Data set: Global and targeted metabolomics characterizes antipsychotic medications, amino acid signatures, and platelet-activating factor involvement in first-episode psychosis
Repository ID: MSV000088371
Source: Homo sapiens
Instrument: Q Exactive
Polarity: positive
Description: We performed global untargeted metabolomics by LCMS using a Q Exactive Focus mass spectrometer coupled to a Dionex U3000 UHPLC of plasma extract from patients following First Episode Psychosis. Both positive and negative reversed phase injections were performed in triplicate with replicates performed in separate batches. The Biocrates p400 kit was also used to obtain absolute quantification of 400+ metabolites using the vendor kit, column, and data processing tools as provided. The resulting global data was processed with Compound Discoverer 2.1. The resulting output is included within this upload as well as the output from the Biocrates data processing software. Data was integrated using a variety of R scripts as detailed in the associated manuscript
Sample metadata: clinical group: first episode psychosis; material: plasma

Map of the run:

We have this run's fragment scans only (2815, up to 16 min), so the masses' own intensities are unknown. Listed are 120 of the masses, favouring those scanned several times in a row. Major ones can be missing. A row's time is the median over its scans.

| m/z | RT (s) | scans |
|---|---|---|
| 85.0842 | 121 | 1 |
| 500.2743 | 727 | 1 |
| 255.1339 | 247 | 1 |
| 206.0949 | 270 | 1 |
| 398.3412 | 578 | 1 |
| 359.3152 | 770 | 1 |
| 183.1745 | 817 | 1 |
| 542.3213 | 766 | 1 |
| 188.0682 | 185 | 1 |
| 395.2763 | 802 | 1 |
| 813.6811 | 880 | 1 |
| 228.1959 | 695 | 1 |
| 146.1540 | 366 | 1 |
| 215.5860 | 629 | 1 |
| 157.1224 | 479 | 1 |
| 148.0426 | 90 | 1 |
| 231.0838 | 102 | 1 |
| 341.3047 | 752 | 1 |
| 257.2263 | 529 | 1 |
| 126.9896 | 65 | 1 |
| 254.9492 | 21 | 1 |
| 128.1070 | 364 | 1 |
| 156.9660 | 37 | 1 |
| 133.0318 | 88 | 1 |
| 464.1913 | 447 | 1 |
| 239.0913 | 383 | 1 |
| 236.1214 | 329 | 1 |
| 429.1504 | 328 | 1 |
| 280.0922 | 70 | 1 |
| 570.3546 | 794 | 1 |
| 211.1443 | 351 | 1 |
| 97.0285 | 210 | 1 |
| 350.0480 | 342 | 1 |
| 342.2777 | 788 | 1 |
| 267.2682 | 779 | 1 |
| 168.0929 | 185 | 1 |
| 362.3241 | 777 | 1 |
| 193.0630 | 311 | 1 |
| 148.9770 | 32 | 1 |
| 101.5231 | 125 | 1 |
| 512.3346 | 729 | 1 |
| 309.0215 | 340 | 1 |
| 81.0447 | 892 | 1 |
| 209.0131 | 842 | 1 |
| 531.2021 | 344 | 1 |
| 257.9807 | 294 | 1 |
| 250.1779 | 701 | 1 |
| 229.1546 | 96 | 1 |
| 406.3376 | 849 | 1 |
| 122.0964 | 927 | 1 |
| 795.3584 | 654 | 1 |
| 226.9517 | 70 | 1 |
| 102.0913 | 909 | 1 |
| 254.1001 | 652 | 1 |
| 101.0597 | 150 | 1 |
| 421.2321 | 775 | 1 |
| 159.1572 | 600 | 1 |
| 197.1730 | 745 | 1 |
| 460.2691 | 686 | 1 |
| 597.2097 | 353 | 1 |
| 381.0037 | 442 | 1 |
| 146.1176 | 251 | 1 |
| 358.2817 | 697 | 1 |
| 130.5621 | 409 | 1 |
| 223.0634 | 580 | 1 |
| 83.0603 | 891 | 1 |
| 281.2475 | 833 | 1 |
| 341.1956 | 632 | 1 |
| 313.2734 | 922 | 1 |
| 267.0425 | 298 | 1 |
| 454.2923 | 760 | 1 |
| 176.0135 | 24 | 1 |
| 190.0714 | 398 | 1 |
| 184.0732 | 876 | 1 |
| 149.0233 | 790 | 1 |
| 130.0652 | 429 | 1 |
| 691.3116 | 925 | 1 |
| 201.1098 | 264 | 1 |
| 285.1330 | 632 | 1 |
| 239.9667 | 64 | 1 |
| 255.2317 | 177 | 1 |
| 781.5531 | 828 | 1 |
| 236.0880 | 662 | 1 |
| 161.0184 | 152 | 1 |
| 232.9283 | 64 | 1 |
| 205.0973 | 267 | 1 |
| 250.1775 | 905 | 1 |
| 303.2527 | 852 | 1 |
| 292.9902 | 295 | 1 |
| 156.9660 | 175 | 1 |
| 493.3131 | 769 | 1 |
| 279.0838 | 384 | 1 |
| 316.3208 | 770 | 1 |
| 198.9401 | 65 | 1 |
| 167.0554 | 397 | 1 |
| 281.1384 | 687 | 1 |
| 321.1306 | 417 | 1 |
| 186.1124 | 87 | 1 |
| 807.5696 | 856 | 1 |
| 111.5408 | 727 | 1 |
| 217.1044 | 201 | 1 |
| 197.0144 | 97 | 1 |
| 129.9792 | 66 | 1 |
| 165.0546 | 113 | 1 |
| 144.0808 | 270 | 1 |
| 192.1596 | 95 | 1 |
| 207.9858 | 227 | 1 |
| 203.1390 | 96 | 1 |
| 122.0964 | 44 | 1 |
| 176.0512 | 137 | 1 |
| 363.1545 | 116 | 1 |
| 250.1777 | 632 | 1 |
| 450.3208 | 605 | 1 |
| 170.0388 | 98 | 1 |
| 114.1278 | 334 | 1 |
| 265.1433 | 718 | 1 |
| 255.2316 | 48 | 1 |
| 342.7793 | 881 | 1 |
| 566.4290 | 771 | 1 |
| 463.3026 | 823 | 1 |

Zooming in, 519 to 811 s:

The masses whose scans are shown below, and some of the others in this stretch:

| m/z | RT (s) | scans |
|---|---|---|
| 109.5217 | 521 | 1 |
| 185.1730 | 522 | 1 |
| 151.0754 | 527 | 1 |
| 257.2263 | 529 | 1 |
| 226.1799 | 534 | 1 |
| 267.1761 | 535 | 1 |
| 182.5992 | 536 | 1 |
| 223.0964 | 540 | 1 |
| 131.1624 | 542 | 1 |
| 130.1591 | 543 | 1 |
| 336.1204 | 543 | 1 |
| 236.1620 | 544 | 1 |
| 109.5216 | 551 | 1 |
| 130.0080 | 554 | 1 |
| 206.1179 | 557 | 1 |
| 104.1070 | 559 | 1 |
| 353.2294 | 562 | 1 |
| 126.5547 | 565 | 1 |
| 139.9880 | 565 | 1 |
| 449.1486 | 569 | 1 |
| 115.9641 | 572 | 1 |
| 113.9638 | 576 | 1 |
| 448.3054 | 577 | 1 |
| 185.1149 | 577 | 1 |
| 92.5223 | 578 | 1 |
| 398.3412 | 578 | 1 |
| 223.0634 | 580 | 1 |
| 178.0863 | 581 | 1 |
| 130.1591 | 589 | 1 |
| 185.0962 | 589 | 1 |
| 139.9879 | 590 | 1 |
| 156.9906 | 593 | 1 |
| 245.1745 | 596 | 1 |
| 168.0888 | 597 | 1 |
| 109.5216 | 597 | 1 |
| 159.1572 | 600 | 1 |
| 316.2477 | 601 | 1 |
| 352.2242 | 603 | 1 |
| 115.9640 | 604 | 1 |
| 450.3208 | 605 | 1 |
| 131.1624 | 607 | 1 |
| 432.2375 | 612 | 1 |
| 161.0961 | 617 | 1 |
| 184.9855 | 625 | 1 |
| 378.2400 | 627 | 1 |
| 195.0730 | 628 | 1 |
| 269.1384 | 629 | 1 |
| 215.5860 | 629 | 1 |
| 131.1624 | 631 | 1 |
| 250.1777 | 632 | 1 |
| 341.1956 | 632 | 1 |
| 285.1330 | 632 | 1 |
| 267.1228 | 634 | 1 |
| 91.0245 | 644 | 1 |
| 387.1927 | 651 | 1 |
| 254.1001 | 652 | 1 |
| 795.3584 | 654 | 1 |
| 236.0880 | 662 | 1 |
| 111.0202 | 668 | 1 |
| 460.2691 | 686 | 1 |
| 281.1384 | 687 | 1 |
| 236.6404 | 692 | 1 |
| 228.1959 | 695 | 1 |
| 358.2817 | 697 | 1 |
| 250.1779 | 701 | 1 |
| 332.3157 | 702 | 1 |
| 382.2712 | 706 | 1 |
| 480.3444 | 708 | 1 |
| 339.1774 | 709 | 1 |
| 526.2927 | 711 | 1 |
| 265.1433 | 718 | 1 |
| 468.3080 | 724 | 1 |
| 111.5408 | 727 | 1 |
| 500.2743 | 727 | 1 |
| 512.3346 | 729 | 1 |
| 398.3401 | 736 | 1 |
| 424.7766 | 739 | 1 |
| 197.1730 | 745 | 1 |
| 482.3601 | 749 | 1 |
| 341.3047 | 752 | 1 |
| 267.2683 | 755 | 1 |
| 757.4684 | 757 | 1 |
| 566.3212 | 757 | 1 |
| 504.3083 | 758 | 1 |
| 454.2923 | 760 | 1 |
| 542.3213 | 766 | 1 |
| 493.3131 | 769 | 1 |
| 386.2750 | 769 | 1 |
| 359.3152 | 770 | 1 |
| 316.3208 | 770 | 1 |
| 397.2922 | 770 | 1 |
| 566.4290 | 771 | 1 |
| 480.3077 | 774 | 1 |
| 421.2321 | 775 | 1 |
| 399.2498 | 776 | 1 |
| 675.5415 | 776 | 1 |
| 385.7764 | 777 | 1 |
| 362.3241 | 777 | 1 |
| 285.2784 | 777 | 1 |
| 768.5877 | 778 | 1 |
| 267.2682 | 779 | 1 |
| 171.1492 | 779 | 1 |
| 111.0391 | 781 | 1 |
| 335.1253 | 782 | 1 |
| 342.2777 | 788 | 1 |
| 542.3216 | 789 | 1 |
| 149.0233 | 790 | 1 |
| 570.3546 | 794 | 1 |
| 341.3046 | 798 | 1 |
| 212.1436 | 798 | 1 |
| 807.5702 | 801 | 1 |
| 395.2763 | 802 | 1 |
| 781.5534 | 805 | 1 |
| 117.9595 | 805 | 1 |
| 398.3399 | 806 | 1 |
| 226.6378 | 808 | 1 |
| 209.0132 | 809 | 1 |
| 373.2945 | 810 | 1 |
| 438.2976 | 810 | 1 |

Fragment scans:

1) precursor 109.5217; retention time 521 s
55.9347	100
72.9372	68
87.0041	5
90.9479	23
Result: Likely inorganic or metal-containing ion.

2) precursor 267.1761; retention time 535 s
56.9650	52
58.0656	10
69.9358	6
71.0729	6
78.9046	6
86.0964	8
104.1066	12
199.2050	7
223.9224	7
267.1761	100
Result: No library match. No confident formula. Fragments with one fitting formula: 58.0656 C3H8N+.

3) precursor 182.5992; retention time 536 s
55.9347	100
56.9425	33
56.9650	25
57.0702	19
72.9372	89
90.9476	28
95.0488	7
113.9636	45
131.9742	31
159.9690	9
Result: Likely inorganic or metal-containing ion.

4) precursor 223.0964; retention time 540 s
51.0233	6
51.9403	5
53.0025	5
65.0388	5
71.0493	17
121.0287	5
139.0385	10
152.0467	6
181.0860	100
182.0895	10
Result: Composition C12H15O4+; not identified further.
Peak assignments:
- m/z 51.0233 C4H3+
- m/z 53.0025 C3HO+
- m/z 65.0388 C5H5+
- m/z 71.0493 C4H7O+
- m/z 121.0287 C7H5O2+
- m/z 139.0385 C7H7O3+
- m/z 181.0860 C10H13O3+

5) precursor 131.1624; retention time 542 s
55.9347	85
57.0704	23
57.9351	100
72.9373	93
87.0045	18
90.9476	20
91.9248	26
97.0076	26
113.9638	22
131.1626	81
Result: Tentative composition C8H20N+. What was isolated is the M+1 isotope of that ion.

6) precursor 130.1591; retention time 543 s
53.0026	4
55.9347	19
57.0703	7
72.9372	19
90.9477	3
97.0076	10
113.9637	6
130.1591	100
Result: Tentative composition C8H20N+.

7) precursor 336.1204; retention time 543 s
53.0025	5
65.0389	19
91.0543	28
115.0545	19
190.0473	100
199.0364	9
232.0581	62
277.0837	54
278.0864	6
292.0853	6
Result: Likely formula C18H16F3NO2 ([M+H]+, ion C18H17F3NO2+).
Peak assignments:
- m/z 91.0543 C7H7+
- m/z 277.0837 C16H12F3O+

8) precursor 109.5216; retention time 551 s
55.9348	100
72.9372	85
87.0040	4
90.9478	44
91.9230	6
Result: Likely inorganic or metal-containing ion.

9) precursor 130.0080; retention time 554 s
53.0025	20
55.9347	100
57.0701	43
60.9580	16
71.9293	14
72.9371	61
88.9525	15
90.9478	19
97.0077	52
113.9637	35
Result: Likely inorganic or metal-containing ion.

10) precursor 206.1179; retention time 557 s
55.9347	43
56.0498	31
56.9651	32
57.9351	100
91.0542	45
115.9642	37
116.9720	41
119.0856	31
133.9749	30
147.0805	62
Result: Tentative composition C12H16NO2+. The call may need more than this one scan. Much of the strong signal is not assigned to this ion.

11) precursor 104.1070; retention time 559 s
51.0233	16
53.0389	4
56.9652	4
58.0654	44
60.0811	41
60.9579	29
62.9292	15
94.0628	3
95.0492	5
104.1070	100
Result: [M]+ of C5H14NO, probably Choline, C[N+](C)(C)CCO.
Chance of each structure for C5H14NO [M]+:
- Choline, C[N+](C)(C)CCO: 0.84
- not listed: 0.16
Peak assignments:
- m/z 53.0389 C4H5+
- m/z 58.0654 C3H8N+ dimethyliminium
- m/z 60.0811 C3H10N+ protonated trimethylamine
- m/z 104.1070 C5H14NO+ (precursor)

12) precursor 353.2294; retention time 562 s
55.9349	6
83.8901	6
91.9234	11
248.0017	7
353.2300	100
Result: Composition C18H34NaO5+; not identified further. This ion alone may not settle the call.

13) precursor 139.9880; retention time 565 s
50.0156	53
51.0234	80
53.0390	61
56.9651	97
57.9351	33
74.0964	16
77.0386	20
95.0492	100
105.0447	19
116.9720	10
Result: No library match. No confident formula.

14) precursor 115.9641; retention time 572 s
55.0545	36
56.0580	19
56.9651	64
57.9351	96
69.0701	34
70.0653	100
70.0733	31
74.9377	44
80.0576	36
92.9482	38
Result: Likely nickel adduct ion: NiC2H4NO+.

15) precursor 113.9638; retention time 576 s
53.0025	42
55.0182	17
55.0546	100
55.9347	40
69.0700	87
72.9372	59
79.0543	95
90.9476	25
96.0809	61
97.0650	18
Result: Likely iron adduct ion: FeC2H4NO+. A better scan would help confirm this.

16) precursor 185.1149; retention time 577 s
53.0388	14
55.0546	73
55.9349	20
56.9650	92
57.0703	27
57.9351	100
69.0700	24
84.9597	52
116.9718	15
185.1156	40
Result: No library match. No confident formula. Fragments with one fitting formula: 57.0703 C4H9+.

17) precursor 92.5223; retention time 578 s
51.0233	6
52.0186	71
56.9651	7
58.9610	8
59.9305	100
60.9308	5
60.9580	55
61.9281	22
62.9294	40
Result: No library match. No confident formula.

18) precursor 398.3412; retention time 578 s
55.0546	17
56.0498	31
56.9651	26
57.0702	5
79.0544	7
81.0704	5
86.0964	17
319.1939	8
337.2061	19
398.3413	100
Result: Tentatively Solanidine, CC1CCC2C(C)C3C(CC4C5CC=C6CC(O)CCC6(C)C5CCC43C)N2C1 (C27H43NO, [M+H]+). A better scan would help confirm this.
Chance of each structure for C27H43NO [M+H]+:
- Solanidine, CC1CCC2C(C)C3C(CC4C5CC=C6CC(O)CCC6(C)C5CCC43C)N2C1: 0.51
- CC1CCC2C(C)C3CCC4C(CC5C4CCC4CC(=O)CCC45C)C3CN2C1 (in silico): 0.05
- CC1=C2CC3C(CC=C4CC(O)CCC43C)C2CCC1C(C)C1CCC(C)CN1: 0.04
- CC1CCC2C(C)C3CCC4C5CC=C6CC(O)CCC6(C)C5CCC34CN2C1: 0.03
- not listed: 0.37
Peak assignments:
- m/z 55.0546 C4H7+
- m/z 56.0498 C3H6N+
- m/z 57.0702 C4H9+
- m/z 79.0544 C6H7+
- m/z 81.0704 C6H9+
- m/z 86.0964 C5H12N+
- m/z 398.3413 C27H44NO+ (precursor)

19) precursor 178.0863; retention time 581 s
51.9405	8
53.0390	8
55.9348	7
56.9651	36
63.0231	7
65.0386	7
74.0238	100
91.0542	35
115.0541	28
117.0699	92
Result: Likely formula C10H11NO2 ([M+H]+, ion C10H12NO2+).
Chance of each structure for C10H11NO2 [M+H]+:
- 6-phenyl-1,3-oxazinan-2-one, O=C1NCCC(c2ccccc2)O1: 0.40
- 3-isocyanato-1-phenylpropan-1-ol, O=C=NCCC(O)c1ccccc1: 0.05
- not listed: 0.55
Peak assignments:
- m/z 53.0390 C4H5+
- m/z 63.0231 C5H3+
- m/z 65.0386 C5H5+
- m/z 74.0238 C2H4NO2+
- m/z 91.0542 C7H7+
- m/z 115.0541 C9H7+
- m/z 117.0699 C9H9+

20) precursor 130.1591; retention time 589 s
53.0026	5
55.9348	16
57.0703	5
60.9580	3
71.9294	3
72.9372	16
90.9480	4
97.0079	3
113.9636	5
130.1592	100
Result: Tentative composition C8H20N+.

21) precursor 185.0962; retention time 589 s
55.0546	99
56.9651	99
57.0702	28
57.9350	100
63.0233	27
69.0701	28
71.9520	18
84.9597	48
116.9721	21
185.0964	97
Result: Composition C13H13O+; not identified further. A better scan would help confirm this.

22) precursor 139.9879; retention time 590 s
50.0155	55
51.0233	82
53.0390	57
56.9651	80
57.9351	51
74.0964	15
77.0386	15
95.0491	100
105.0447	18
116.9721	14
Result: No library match. No confident formula.

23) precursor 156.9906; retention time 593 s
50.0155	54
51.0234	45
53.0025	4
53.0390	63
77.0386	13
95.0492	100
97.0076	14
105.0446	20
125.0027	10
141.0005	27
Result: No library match. No confident formula.

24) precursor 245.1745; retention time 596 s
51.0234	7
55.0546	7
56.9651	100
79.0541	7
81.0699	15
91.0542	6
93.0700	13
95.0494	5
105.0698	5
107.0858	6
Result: Likely formula C13H24O4 ([M+H]+, ion C13H25O4+). Much of the strong signal is not assigned to this ion.

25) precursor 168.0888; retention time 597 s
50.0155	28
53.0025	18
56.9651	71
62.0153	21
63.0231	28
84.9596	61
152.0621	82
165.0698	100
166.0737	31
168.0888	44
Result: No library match. No confident formula.

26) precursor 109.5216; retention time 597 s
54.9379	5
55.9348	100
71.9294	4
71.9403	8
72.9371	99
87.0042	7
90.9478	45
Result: Likely inorganic or metal-containing ion.

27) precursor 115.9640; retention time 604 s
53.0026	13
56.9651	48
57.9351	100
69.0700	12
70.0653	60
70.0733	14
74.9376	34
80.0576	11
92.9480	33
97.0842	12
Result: Likely nickel adduct ion: NiC2H4NO+.

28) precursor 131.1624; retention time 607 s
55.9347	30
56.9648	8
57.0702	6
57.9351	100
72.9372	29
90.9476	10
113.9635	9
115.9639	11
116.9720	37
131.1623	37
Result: Tentative composition C8H20N+. What was isolated is the M+1 isotope of that ion.

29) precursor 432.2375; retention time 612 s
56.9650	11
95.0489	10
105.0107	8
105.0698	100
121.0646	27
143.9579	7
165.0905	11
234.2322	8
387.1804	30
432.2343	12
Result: Tentative composition C24H34NO6+.
Peak assignments:
- m/z 95.0489 C6H7O+
- m/z 105.0698 C8H9+
- m/z 121.0646 C8H9O+
- m/z 165.0905 C10H13O2+
- m/z 387.1804 C22H27O6+
- m/z 432.2343 C24H34NO6+ (precursor)

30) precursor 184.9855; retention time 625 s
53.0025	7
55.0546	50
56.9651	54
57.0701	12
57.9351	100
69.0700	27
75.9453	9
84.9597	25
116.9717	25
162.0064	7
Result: Likely inorganic or metal-containing ion.

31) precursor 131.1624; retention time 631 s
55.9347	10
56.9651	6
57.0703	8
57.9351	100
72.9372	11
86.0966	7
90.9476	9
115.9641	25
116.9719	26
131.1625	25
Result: Tentative composition C8H20N+. What was isolated is the M+1 isotope of that ion.

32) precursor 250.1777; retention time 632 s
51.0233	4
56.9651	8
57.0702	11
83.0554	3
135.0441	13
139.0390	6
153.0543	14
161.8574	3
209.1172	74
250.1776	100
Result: Composition C13H25NNaO2+; not identified further. This ion alone may not settle the call.

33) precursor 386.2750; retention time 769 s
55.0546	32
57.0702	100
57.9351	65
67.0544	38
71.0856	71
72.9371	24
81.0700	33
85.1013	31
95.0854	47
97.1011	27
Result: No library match. No confident formula. Fragments with one fitting formula: 97.1011 C7H13+, 95.0854 C7H11+, 85.1013 C6H13+, 81.0700 C6H9+, 71.0856 C5H11+, 67.0544 C5H7+, 57.0702 C4H9+, 55.0546 C4H7+.

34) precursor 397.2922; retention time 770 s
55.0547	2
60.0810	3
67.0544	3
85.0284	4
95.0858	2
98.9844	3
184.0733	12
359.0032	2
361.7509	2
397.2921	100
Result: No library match. No confident formula. Fragments with one fitting formula: 95.0858 C7H11+, 85.0284 C4H5O2+, 67.0544 C5H7+, 60.0810 C3H10N+, 55.0547 C4H7+. Commonly read as 85.0284 (the acylcarnitine marker), though other structures fit.

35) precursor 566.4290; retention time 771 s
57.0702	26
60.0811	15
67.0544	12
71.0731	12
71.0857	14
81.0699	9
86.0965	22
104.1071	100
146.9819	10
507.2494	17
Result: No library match. No confident formula. Fragments with one fitting formula: 104.1071 C5H14NO+, 86.0965 C5H12N+, 81.0699 C6H9+, 71.0857 C5H11+, 67.0544 C5H7+, 60.0811 C3H10N+, 57.0702 C4H9+. Commonly read as 104.1071 (choline), 86.0965 (leucine or isoleucine immonium), though other structures fit.

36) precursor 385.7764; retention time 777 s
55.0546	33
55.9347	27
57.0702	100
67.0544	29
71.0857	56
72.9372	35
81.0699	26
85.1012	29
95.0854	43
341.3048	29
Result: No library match. No confident formula. Fragments with one fitting formula: 95.0854 C7H11+, 85.1012 C6H13+, 81.0699 C6H9+, 71.0857 C5H11+, 67.0544 C5H7+, 57.0702 C4H9+, 55.0546 C4H7+.

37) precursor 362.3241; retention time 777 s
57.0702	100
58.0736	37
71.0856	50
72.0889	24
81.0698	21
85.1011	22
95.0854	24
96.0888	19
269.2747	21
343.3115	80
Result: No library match. No confident formula. Fragments with one fitting formula: 95.0854 C7H11+, 85.1011 C6H13+, 81.0698 C6H9+, 71.0856 C5H11+, 57.0702 C4H9+.

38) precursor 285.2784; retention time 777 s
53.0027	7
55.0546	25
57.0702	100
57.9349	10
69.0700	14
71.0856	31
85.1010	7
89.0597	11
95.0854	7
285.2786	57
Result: Likely stearic acid, CCCCCCCCCCCCCCCCCC(=O)O or a close isomer (C18H36O2, [M+H]+).
Chance of each structure for C18H36O2 [M+H]+:
- stearic acid, CCCCCCCCCCCCCCCCCC(=O)O: 0.49
- ethyl hexadecanoate, CCCCCCCCCCCCCCCC(=O)OCC: 0.06
- not listed: 0.45
Peak assignments:
- m/z 55.0546 C4H7+
- m/z 57.0702 C4H9+
- m/z 69.0700 C5H9+
- m/z 71.0856 C5H11+
- m/z 85.1010 C6H13+
- m/z 95.0854 C7H11+
- m/z 285.2786 C18H37O2+ (precursor)

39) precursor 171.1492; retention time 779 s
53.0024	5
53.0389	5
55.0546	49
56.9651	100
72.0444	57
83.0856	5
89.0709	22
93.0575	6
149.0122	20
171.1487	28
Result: Tentative composition C9H19N2O+.
Chance of each structure for C9H18N2O [M+H]+:
- 3-Cyclohexyl-1,1-dimethylurea, CN(C)C(=O)NC1CCCCC1: 0.41
- not listed: 0.59
Peak assignments:
- m/z 53.0024 C3HO+
- m/z 53.0389 C4H5+
- m/z 55.0546 C4H7+
- m/z 72.0444 C3H6NO+
- m/z 83.0856 C6H11+
- m/z 89.0709 C3H9N2O+
- m/z 171.1487 C9H19N2O+ (precursor)

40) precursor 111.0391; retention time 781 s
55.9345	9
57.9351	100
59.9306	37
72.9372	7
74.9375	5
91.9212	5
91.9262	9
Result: Likely inorganic or metal-containing ion.

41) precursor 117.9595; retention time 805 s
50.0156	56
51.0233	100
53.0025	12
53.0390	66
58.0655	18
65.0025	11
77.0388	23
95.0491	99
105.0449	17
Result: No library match. No confident formula.

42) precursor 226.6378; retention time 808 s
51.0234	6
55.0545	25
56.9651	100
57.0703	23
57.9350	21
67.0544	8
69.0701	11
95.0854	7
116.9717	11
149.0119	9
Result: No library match. No confident formula.

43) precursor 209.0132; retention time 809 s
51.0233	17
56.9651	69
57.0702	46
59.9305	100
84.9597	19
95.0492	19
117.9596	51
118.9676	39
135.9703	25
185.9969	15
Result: Likely inorganic or metal-containing ion.

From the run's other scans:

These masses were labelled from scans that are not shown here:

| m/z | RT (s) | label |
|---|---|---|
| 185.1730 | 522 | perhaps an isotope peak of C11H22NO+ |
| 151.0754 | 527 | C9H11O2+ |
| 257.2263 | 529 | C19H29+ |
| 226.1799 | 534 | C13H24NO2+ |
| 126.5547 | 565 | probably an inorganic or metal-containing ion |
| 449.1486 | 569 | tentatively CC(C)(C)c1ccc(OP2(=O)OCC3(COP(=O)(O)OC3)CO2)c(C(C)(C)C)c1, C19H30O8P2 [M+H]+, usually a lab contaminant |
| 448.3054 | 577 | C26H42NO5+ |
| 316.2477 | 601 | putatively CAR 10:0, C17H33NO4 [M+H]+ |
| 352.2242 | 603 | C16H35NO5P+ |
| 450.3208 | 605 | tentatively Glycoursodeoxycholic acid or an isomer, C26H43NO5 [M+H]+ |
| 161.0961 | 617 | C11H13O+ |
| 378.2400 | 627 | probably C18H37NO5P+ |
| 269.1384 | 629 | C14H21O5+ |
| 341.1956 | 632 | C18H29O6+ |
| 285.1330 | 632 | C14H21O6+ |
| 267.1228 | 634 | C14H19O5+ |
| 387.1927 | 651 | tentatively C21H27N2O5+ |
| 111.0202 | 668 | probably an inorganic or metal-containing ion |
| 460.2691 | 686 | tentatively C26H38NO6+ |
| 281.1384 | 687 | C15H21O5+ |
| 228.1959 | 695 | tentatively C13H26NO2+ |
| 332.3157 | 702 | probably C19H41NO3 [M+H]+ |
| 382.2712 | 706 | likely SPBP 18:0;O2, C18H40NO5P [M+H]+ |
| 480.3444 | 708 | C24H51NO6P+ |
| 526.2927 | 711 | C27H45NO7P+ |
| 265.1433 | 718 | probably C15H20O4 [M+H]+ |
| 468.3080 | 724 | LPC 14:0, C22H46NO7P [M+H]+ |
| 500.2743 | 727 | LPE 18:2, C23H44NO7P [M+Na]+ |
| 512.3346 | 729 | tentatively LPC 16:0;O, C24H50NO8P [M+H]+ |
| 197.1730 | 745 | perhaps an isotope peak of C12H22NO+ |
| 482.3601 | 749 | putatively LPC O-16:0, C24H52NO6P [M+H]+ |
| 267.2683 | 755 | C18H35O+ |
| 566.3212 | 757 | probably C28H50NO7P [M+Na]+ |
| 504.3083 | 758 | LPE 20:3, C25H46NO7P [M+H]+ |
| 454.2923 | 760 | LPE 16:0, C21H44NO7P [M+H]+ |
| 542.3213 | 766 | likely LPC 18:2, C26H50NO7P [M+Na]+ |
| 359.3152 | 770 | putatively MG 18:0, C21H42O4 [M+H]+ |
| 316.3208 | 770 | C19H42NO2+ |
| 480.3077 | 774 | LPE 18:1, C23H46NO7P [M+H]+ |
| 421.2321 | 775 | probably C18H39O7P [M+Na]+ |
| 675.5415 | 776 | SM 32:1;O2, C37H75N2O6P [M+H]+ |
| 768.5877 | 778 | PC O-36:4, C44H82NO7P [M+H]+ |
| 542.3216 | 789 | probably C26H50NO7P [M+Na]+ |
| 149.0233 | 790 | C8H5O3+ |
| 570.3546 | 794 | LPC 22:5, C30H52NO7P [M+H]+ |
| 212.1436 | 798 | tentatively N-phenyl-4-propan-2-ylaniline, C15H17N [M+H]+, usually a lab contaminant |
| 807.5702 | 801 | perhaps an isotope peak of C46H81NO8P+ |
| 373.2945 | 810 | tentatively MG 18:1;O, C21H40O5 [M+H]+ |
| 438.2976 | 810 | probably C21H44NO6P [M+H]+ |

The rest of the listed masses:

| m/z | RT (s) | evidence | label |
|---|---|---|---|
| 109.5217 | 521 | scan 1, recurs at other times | probably an inorganic or metal-containing ion (perhaps background, or a peak's tail) |
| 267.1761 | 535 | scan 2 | unknown |
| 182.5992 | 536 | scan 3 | probably an inorganic or metal-containing ion |
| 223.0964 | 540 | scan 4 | C12H15O4+ |
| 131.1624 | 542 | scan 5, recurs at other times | perhaps an isotope peak of C8H20N+ (perhaps background, or a peak's tail) |
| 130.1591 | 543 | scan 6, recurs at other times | tentatively C8H20N+ (perhaps background, or a peak's tail) |
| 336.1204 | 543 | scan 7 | probably C18H16F3NO2 [M+H]+ |
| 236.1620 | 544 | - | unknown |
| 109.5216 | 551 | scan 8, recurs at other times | probably an inorganic or metal-containing ion (perhaps background, or a peak's tail) |
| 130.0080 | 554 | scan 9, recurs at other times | probably an inorganic or metal-containing ion (perhaps background, or a peak's tail) |
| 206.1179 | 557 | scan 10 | tentatively C12H16NO2+ (the spectrum may be mixed) |
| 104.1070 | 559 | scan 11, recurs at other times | likely Choline, C5H14NO [M]+ (perhaps background, or a peak's tail) |
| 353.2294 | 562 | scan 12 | probably C18H34NaO5+ |
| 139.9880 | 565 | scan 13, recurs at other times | unknown (perhaps background, or a peak's tail) |
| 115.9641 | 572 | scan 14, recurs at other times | probably a nickel adduct ion (perhaps background, or a peak's tail) |
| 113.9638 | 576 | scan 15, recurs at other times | probably an iron adduct ion (perhaps background, or a peak's tail) |
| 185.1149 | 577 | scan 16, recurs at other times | unknown (perhaps background, or a peak's tail) |
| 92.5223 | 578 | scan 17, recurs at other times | unknown (perhaps background, or a peak's tail) |
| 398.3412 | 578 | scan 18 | tentatively Solanidine, C27H43NO [M+H]+ |
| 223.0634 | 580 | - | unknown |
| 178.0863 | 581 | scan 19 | probably C10H11NO2 [M+H]+ |
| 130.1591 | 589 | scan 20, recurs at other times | tentatively C8H20N+ (perhaps background, or a peak's tail) |
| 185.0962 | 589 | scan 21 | probably C13H13O+ |
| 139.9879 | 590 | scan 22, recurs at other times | unknown (perhaps background, or a peak's tail) |
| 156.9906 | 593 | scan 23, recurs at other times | unknown (perhaps background, or a peak's tail) |
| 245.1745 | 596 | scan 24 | probably C13H24O4 [M+H]+ (the spectrum may be mixed) |
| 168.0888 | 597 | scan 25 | unknown |
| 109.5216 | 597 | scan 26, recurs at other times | probably an inorganic or metal-containing ion (perhaps background, or a peak's tail) |
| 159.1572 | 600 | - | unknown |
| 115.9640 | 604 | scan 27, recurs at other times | probably a nickel adduct ion (perhaps background, or a peak's tail) |
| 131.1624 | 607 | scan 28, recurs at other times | perhaps an isotope peak of C8H20N+ (perhaps background, or a peak's tail) |
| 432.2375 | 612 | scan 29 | tentatively C24H34NO6+ |
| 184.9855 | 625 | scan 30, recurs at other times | probably an inorganic or metal-containing ion (perhaps background, or a peak's tail) |
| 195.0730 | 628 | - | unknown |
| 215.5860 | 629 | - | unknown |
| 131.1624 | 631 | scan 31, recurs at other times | perhaps an isotope peak of C8H20N+ (perhaps background, or a peak's tail) |
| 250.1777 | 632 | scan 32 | probably C13H25NNaO2+ |
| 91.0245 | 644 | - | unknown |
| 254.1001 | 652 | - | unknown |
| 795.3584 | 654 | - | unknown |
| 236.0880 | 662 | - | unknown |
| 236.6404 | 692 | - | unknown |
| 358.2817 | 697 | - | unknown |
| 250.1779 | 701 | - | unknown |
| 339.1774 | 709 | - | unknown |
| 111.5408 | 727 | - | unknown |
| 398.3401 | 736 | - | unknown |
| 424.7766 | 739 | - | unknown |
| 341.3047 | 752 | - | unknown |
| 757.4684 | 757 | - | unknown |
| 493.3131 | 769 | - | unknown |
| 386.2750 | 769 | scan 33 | unknown |
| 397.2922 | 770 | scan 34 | unknown |
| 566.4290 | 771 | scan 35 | unknown |
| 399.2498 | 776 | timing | probably [M+H]+ of the molecule that gives 421.2321 (C18H39O7P) |
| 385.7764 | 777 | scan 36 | unknown |
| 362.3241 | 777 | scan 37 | unknown |
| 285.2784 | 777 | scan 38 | likely stearic acid or an isomer, C18H36O2 [M+H]+ |
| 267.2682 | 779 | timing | probably [M+H-H2O]+ of the molecule that gives 285.2784 (likely stearic acid or an isomer) |
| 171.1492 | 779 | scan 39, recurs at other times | tentatively C9H19N2O+ (perhaps background, or a peak's tail) |
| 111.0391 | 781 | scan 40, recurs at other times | probably an inorganic or metal-containing ion (perhaps background, or a peak's tail) |
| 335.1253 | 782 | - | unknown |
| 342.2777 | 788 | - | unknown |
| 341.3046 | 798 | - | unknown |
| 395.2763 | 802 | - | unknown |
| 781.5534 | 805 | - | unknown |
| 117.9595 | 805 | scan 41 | unknown |
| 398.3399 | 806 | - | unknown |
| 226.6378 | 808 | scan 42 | unknown |
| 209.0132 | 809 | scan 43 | probably an inorganic or metal-containing ion |

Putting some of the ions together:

- At 775 s, 2 masses probably come from one molecule, C18H39O7P: 421.2321 [M+Na]+ and 399.2498 [M+H]+.
- At 777 s, 2 masses probably come from one molecule, likely stearic acid or an isomer (C18H36O2): 285.2784 [M+H]+ and 267.2682 [M+H-H2O]+.